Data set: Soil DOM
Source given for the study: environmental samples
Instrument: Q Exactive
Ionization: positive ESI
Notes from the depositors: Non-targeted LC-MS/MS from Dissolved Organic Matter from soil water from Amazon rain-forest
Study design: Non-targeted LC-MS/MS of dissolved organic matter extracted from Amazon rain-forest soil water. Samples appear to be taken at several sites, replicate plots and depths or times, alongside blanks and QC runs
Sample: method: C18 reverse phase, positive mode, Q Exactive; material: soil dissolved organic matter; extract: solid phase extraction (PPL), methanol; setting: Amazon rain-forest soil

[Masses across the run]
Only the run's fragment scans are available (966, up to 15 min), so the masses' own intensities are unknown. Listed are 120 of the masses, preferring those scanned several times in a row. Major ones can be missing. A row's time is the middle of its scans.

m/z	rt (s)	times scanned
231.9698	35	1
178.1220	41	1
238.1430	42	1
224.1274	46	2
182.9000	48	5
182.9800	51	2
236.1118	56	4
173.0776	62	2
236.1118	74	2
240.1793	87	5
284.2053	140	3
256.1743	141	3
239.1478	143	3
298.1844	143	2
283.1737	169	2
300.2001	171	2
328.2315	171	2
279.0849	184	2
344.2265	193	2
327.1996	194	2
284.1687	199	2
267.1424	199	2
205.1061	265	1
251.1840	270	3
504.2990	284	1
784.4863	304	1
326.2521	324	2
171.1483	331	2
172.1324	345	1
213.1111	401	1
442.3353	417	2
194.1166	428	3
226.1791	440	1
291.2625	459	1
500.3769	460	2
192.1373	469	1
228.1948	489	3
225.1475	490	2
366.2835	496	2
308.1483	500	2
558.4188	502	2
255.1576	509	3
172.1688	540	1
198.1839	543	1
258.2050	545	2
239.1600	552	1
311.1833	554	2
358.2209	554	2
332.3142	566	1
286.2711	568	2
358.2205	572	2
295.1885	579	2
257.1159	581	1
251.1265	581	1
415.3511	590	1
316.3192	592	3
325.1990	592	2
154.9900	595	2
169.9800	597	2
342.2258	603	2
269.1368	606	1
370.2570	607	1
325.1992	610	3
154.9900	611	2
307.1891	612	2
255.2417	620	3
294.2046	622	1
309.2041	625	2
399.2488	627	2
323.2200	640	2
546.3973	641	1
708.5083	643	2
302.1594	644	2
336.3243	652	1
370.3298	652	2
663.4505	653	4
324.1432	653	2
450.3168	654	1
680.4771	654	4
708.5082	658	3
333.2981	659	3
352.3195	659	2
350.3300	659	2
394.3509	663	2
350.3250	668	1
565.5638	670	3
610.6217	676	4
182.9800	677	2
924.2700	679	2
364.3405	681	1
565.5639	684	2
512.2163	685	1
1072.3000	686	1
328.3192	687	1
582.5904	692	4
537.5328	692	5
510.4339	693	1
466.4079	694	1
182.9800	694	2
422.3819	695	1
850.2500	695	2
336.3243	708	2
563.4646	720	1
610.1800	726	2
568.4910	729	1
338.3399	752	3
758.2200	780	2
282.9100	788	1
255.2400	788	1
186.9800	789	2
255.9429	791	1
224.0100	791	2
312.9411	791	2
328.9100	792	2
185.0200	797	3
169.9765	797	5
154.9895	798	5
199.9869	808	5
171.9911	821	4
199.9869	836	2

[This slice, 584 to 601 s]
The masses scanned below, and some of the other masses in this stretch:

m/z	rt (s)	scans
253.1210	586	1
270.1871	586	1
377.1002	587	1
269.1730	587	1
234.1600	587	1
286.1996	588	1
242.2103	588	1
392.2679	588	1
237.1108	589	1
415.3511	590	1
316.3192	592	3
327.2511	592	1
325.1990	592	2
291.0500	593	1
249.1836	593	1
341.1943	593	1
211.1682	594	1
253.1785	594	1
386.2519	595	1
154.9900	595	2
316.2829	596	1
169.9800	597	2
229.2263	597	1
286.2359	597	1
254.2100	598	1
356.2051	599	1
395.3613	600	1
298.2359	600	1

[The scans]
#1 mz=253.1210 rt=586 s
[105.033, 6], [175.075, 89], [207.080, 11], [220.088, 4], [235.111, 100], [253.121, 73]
C17H17O2+; most likely C17H16O2 as [M+H]+. No structure assigned.
Assigned peaks: 105.033: C7H5O+; 175.075: C11H11O2+; 207.080: C15H11O+; 235.111: C17H15O+; 253.121: C17H17O2+ precursor

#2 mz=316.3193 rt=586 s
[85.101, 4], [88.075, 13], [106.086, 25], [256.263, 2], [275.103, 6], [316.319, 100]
Ion formula C19H42NO2+; adduct and structure open.
Assigned peaks: 85.101: C6H13+; 256.263: C16H34NO+; 316.319: C19H42NO2+ precursor

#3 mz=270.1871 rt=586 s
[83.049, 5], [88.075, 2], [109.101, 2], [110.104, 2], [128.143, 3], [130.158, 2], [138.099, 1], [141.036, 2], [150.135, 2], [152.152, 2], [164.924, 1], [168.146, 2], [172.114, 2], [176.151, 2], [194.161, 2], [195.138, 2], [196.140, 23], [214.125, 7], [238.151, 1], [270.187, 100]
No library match. No confident formula. Mass differences fit C4H8 to 214.125. Fragments with one fitting formula: 130.158 C8H20N+, 128.143 C8H18N+, 109.101 C8H13+, 88.075 C4H10NO+, 83.049 C5H7O+.

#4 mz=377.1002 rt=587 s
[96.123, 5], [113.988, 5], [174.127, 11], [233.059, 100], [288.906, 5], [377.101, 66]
Ion formula probably C22H17O6+.
Assigned peaks: 233.059: C16H9O2+; 377.101: C22H17O6+ precursor

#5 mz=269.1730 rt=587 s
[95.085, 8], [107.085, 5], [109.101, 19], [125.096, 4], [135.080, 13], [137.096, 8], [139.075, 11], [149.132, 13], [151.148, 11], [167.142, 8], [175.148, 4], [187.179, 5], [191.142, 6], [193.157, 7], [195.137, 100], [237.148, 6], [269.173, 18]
C15H25O4+; most likely C15H24O4 as [M+H]+. No structure assigned.
Assigned peaks: 95.085: C7H11+; 107.085: C8H11+; 109.101: C8H13+; 125.096: C8H13O+; 135.080: C9H11O+; 137.096: C9H13O+; 139.075: C8H11O2+; 149.132: C11H17+; 151.148: C11H19+; 167.142: C11H19O+; 175.148: C13H19+; 191.142: C13H19O+; 193.157: C13H21O+; 195.137: C12H19O2+; 237.148: C14H21O3+; 269.173: C15H25O4+ precursor

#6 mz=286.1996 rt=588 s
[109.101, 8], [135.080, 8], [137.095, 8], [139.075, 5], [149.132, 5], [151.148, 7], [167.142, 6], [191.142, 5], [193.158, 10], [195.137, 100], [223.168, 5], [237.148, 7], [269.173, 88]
Elutes with scan 5, and together they fit one molecule, C15H24O4, as [M+H]+ there and [M+NH4]+ here. The ion is then C15H28NO4+.
Assigned peaks: 109.101: C8H13+; 135.080: C9H11O+; 137.095: C9H13O+; 139.075: C8H11O2+; 149.132: C11H17+; 151.148: C11H19+; 167.142: C11H19O+; 191.142: C13H19O+; 193.158: C13H21O+; 195.137: C12H19O2+; 223.168: C14H23O2+; 237.148: C14H21O3+; 269.173: C15H25O4+

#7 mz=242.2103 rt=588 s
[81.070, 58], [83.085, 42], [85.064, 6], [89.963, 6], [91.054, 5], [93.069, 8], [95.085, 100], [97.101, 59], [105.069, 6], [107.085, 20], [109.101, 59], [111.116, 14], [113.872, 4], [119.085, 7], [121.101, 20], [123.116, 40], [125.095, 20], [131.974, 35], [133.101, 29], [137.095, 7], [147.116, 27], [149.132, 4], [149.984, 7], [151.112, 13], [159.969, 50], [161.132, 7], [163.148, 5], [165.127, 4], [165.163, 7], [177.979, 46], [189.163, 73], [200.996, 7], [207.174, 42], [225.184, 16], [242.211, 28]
Ion formula C14H28NO2+; adduct and structure open.
Assigned peaks: 81.070: C6H9+; 83.085: C6H11+; 85.064: C5H9O+; 91.054: C7H7+; 93.069: C7H9+; 95.085: C7H11+; 97.101: C7H13+; 105.069: C8H9+; 107.085: C8H11+; 109.101: C8H13+; 111.116: C8H15+; 119.085: C9H11+; 121.101: C9H13+; 123.116: C9H15+; 125.095: C8H13O+; 133.101: C10H13+; 147.116: C11H15+; 149.132: C11H17+; 161.132: C12H17+; 163.148: C12H19+; 165.127: C11H17O+; 165.163: C12H21+; 189.163: C14H21+; 207.174: C14H23O+; 225.184: C14H25O2+; 242.211: C14H28NO2+ precursor

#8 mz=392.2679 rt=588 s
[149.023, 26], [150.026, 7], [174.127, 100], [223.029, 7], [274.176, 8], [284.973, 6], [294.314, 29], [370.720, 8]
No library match. Candidate ion formulas, none certain: C25H34N3O+, score 0.16. Fragments with one fitting formula: 174.127 C12H16N+.

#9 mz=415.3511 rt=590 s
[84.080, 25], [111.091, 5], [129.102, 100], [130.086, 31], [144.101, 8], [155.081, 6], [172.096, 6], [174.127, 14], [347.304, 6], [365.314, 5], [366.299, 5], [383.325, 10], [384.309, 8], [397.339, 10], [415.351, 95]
Tentatively CCCCCCCCCCCCCCC(O)CC(=O)NC(CCCCN)C(=O)O or a related isomer (C23H46N2O4, [M+H]+). Likely class: Carboxylic acids and derivatives.
Assigned peaks: 84.080: C5H10N+; 111.091: C6H11N2+; 129.102: C6H13N2O+; 130.086: C6H12NO2+; 144.101: C7H14NO2+; 155.081: C7H11N2O2+; 172.096: C8H14NO3+; 174.127: C12H16N+; 347.304: C22H39N2O+; 365.314: C22H41N2O2+; 366.299: C22H40NO3+; 383.325: C22H43N2O3+; 384.309: C22H42NO4+; 415.351: C23H47N2O4+ precursor

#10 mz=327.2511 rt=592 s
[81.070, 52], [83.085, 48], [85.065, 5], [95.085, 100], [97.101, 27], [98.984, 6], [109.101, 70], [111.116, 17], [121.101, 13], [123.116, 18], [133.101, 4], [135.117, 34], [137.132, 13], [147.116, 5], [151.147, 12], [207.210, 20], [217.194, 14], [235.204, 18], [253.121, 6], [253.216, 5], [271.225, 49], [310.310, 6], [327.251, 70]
Ion formula C19H35O4+; adduct and structure open.
Assigned peaks: 81.070: C6H9+; 83.085: C6H11+; 85.065: C5H9O+; 95.085: C7H11+; 97.101: C7H13+; 109.101: C8H13+; 111.116: C8H15+; 121.101: C9H13+; 123.116: C9H15+; 133.101: C10H13+; 135.117: C10H15+; 137.132: C10H17+; 147.116: C11H15+; 151.147: C11H19+; 207.210: C15H27+; 217.194: C16H25+; 235.204: C16H27O+; 253.216: C16H29O2+; 271.225: C16H31O3+; 327.251: C19H35O4+ precursor

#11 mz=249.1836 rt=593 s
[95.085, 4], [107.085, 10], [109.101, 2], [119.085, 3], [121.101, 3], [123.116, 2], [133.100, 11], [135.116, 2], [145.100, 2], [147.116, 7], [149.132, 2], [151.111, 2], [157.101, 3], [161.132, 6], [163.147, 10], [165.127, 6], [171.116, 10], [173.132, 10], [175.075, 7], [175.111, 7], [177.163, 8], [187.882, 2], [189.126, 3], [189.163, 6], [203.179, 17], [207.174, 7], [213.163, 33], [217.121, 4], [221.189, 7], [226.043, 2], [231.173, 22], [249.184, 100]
Ion formula C16H25O2+; adduct and structure open.
Assigned peaks: 95.085: C7H11+; 107.085: C8H11+; 109.101: C8H13+; 119.085: C9H11+; 121.101: C9H13+; 123.116: C9H15+; 133.100: C10H13+; 135.116: C10H15+; 145.100: C11H13+; 147.116: C11H15+; 149.132: C11H17+; 151.111: C10H15O+; 161.132: C12H17+; 163.147: C12H19+; 165.127: C11H17O+; 171.116: C13H15+; 173.132: C13H17+; 175.111: C12H15O+; 177.163: C13H21+; 189.126: C13H17O+; 189.163: C14H21+; 203.179: C15H23+; 207.174: C14H23O+; 213.163: C16H21+; 221.189: C15H25O+; 231.173: C16H23O+; 249.184: C16H25O2+ precursor

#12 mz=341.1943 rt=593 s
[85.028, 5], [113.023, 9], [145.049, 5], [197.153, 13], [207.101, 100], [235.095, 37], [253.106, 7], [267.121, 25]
C18H29O6+; most likely C18H28O6 as [M+H]+. No structure assigned.
Assigned peaks: 85.028: C4H5O2+; 113.023: C5H5O3+; 145.049: C6H9O4+; 197.153: C12H21O2+; 207.101: C12H15O3+; 253.106: C13H17O5+; 267.121: C14H19O5+

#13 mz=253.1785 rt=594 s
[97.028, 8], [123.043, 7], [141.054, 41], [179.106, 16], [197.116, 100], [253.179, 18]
C15H25O3+; most likely C15H24O3 as [M+H]+. No structure assigned.
Ranked candidates for C15H24O3 [M+H]+: 5,7-ditert-butyl-8-oxabicyclo[3.2.1]octane-3,6-dione, CC(C)(C)C1C(=O)C2(C(C)(C)C)CC(=O)CC1O2, p=0.09; CC(C)(C)CC(=O)C=CC=CC(=O)OC(C)(C)C (in silico), p=0.04; something else, p=0.87
Assigned peaks: 97.028: C5H5O2+; 123.043: C7H7O2+; 141.054: C7H9O3+; 179.106: C11H15O2+; 197.116: C11H17O3+; 253.179: C15H25O3+ precursor

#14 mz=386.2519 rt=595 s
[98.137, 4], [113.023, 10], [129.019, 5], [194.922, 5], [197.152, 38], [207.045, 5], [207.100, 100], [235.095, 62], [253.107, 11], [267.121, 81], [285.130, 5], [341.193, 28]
Ion formula probably C20H36NO6+.

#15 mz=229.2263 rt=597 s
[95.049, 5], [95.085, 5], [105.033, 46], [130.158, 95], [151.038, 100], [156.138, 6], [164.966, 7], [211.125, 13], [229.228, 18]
C13H29N2O+; most likely C13H28N2O as [M+H]+. No structure assigned.

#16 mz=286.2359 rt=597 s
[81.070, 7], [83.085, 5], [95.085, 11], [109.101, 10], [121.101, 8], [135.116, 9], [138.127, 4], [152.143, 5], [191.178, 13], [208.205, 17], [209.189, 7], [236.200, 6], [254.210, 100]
C16H32NO3+; most likely C16H31NO3 as [M+H]+. No structure assigned.
Assigned peaks: 81.070: C6H9+; 83.085: C6H11+; 95.085: C7H11+; 109.101: C8H13+; 121.101: C9H13+; 135.116: C10H15+; 138.127: C9H16N+; 152.143: C10H18N+; 191.178: C14H23+; 208.205: C14H26N+; 209.189: C14H25O+; 236.200: C15H26NO+; 254.210: C15H28NO2+

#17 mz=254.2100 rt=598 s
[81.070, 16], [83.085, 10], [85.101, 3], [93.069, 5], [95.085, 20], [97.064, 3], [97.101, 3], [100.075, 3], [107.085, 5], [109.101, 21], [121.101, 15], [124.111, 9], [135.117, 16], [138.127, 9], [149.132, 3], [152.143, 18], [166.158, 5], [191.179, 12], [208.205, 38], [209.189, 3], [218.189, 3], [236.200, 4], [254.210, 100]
Ion formula C15H28NO2+; adduct and structure open.
Assigned peaks: 81.070: C6H9+; 83.085: C6H11+; 85.101: C6H13+; 93.069: C7H9+; 95.085: C7H11+; 97.064: C6H9O+; 97.101: C7H13+; 100.075: C5H10NO+; 107.085: C8H11+; 109.101: C8H13+; 121.101: C9H13+; 124.111: C8H14N+; 135.117: C10H15+; 138.127: C9H16N+; 149.132: C11H17+; 152.143: C10H18N+; 166.158: C11H20N+; 191.179: C14H23+; 208.205: C14H26N+; 209.189: C14H25O+; 218.189: C15H24N+; 236.200: C15H26NO+; 254.210: C15H28NO2+ precursor

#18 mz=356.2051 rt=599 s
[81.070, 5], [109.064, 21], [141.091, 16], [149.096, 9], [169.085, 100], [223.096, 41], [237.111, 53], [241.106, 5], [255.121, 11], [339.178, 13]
C18H30NO6+; most likely C18H26O6 as [M+NH4]+. No structure assigned.
Assigned peaks: 81.070: C6H9+; 109.064: C7H9O+; 141.091: C8H13O2+; 149.096: C10H13O+; 169.085: C9H13O3+; 223.096: C12H15O4+; 237.111: C13H17O4+; 241.106: C12H17O5+; 255.121: C13H19O5+; 339.178: C18H27O6+

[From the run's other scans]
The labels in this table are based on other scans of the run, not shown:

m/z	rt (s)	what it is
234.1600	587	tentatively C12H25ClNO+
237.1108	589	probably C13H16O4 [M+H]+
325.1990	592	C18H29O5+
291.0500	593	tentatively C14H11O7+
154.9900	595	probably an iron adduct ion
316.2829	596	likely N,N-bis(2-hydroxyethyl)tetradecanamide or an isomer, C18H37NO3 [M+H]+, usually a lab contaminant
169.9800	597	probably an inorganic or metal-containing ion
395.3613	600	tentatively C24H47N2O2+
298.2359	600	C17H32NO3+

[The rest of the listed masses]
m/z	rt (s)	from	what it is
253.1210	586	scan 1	probably C17H16O2 [M+H]+
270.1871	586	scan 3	no label
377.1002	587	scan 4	tentatively C22H17O6+
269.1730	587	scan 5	probably C15H24O4 [M+H]+
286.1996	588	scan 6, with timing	probably [M+NH4]+ of the molecule that gives 269.1730 (C15H24O4)
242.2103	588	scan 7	C14H28NO2+
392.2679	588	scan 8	no label
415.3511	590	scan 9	tentatively CCCCCCCCCCCCCCC(O)CC(=O)NC(CCCCN)C(=O)O or an isomer, C23H46N2O4 [M+H]+
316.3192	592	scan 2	C19H42NO2+
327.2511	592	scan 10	C19H35O4+
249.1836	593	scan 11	C16H25O2+
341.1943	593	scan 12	probably C18H28O6 [M+H]+
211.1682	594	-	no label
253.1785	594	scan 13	probably C15H24O3 [M+H]+
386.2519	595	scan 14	tentatively C20H36NO6+
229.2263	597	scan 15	probably C13H28N2O [M+H]+
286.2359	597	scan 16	probably C16H31NO3 [M+H]+
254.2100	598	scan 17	C15H28NO2+
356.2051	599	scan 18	probably C18H26O6 [M+NH4]+

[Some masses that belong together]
- At 587 s, 2 masses probably come from one molecule, C15H24O4: 269.1730 [M+H]+ and 286.1996 [M+NH4]+.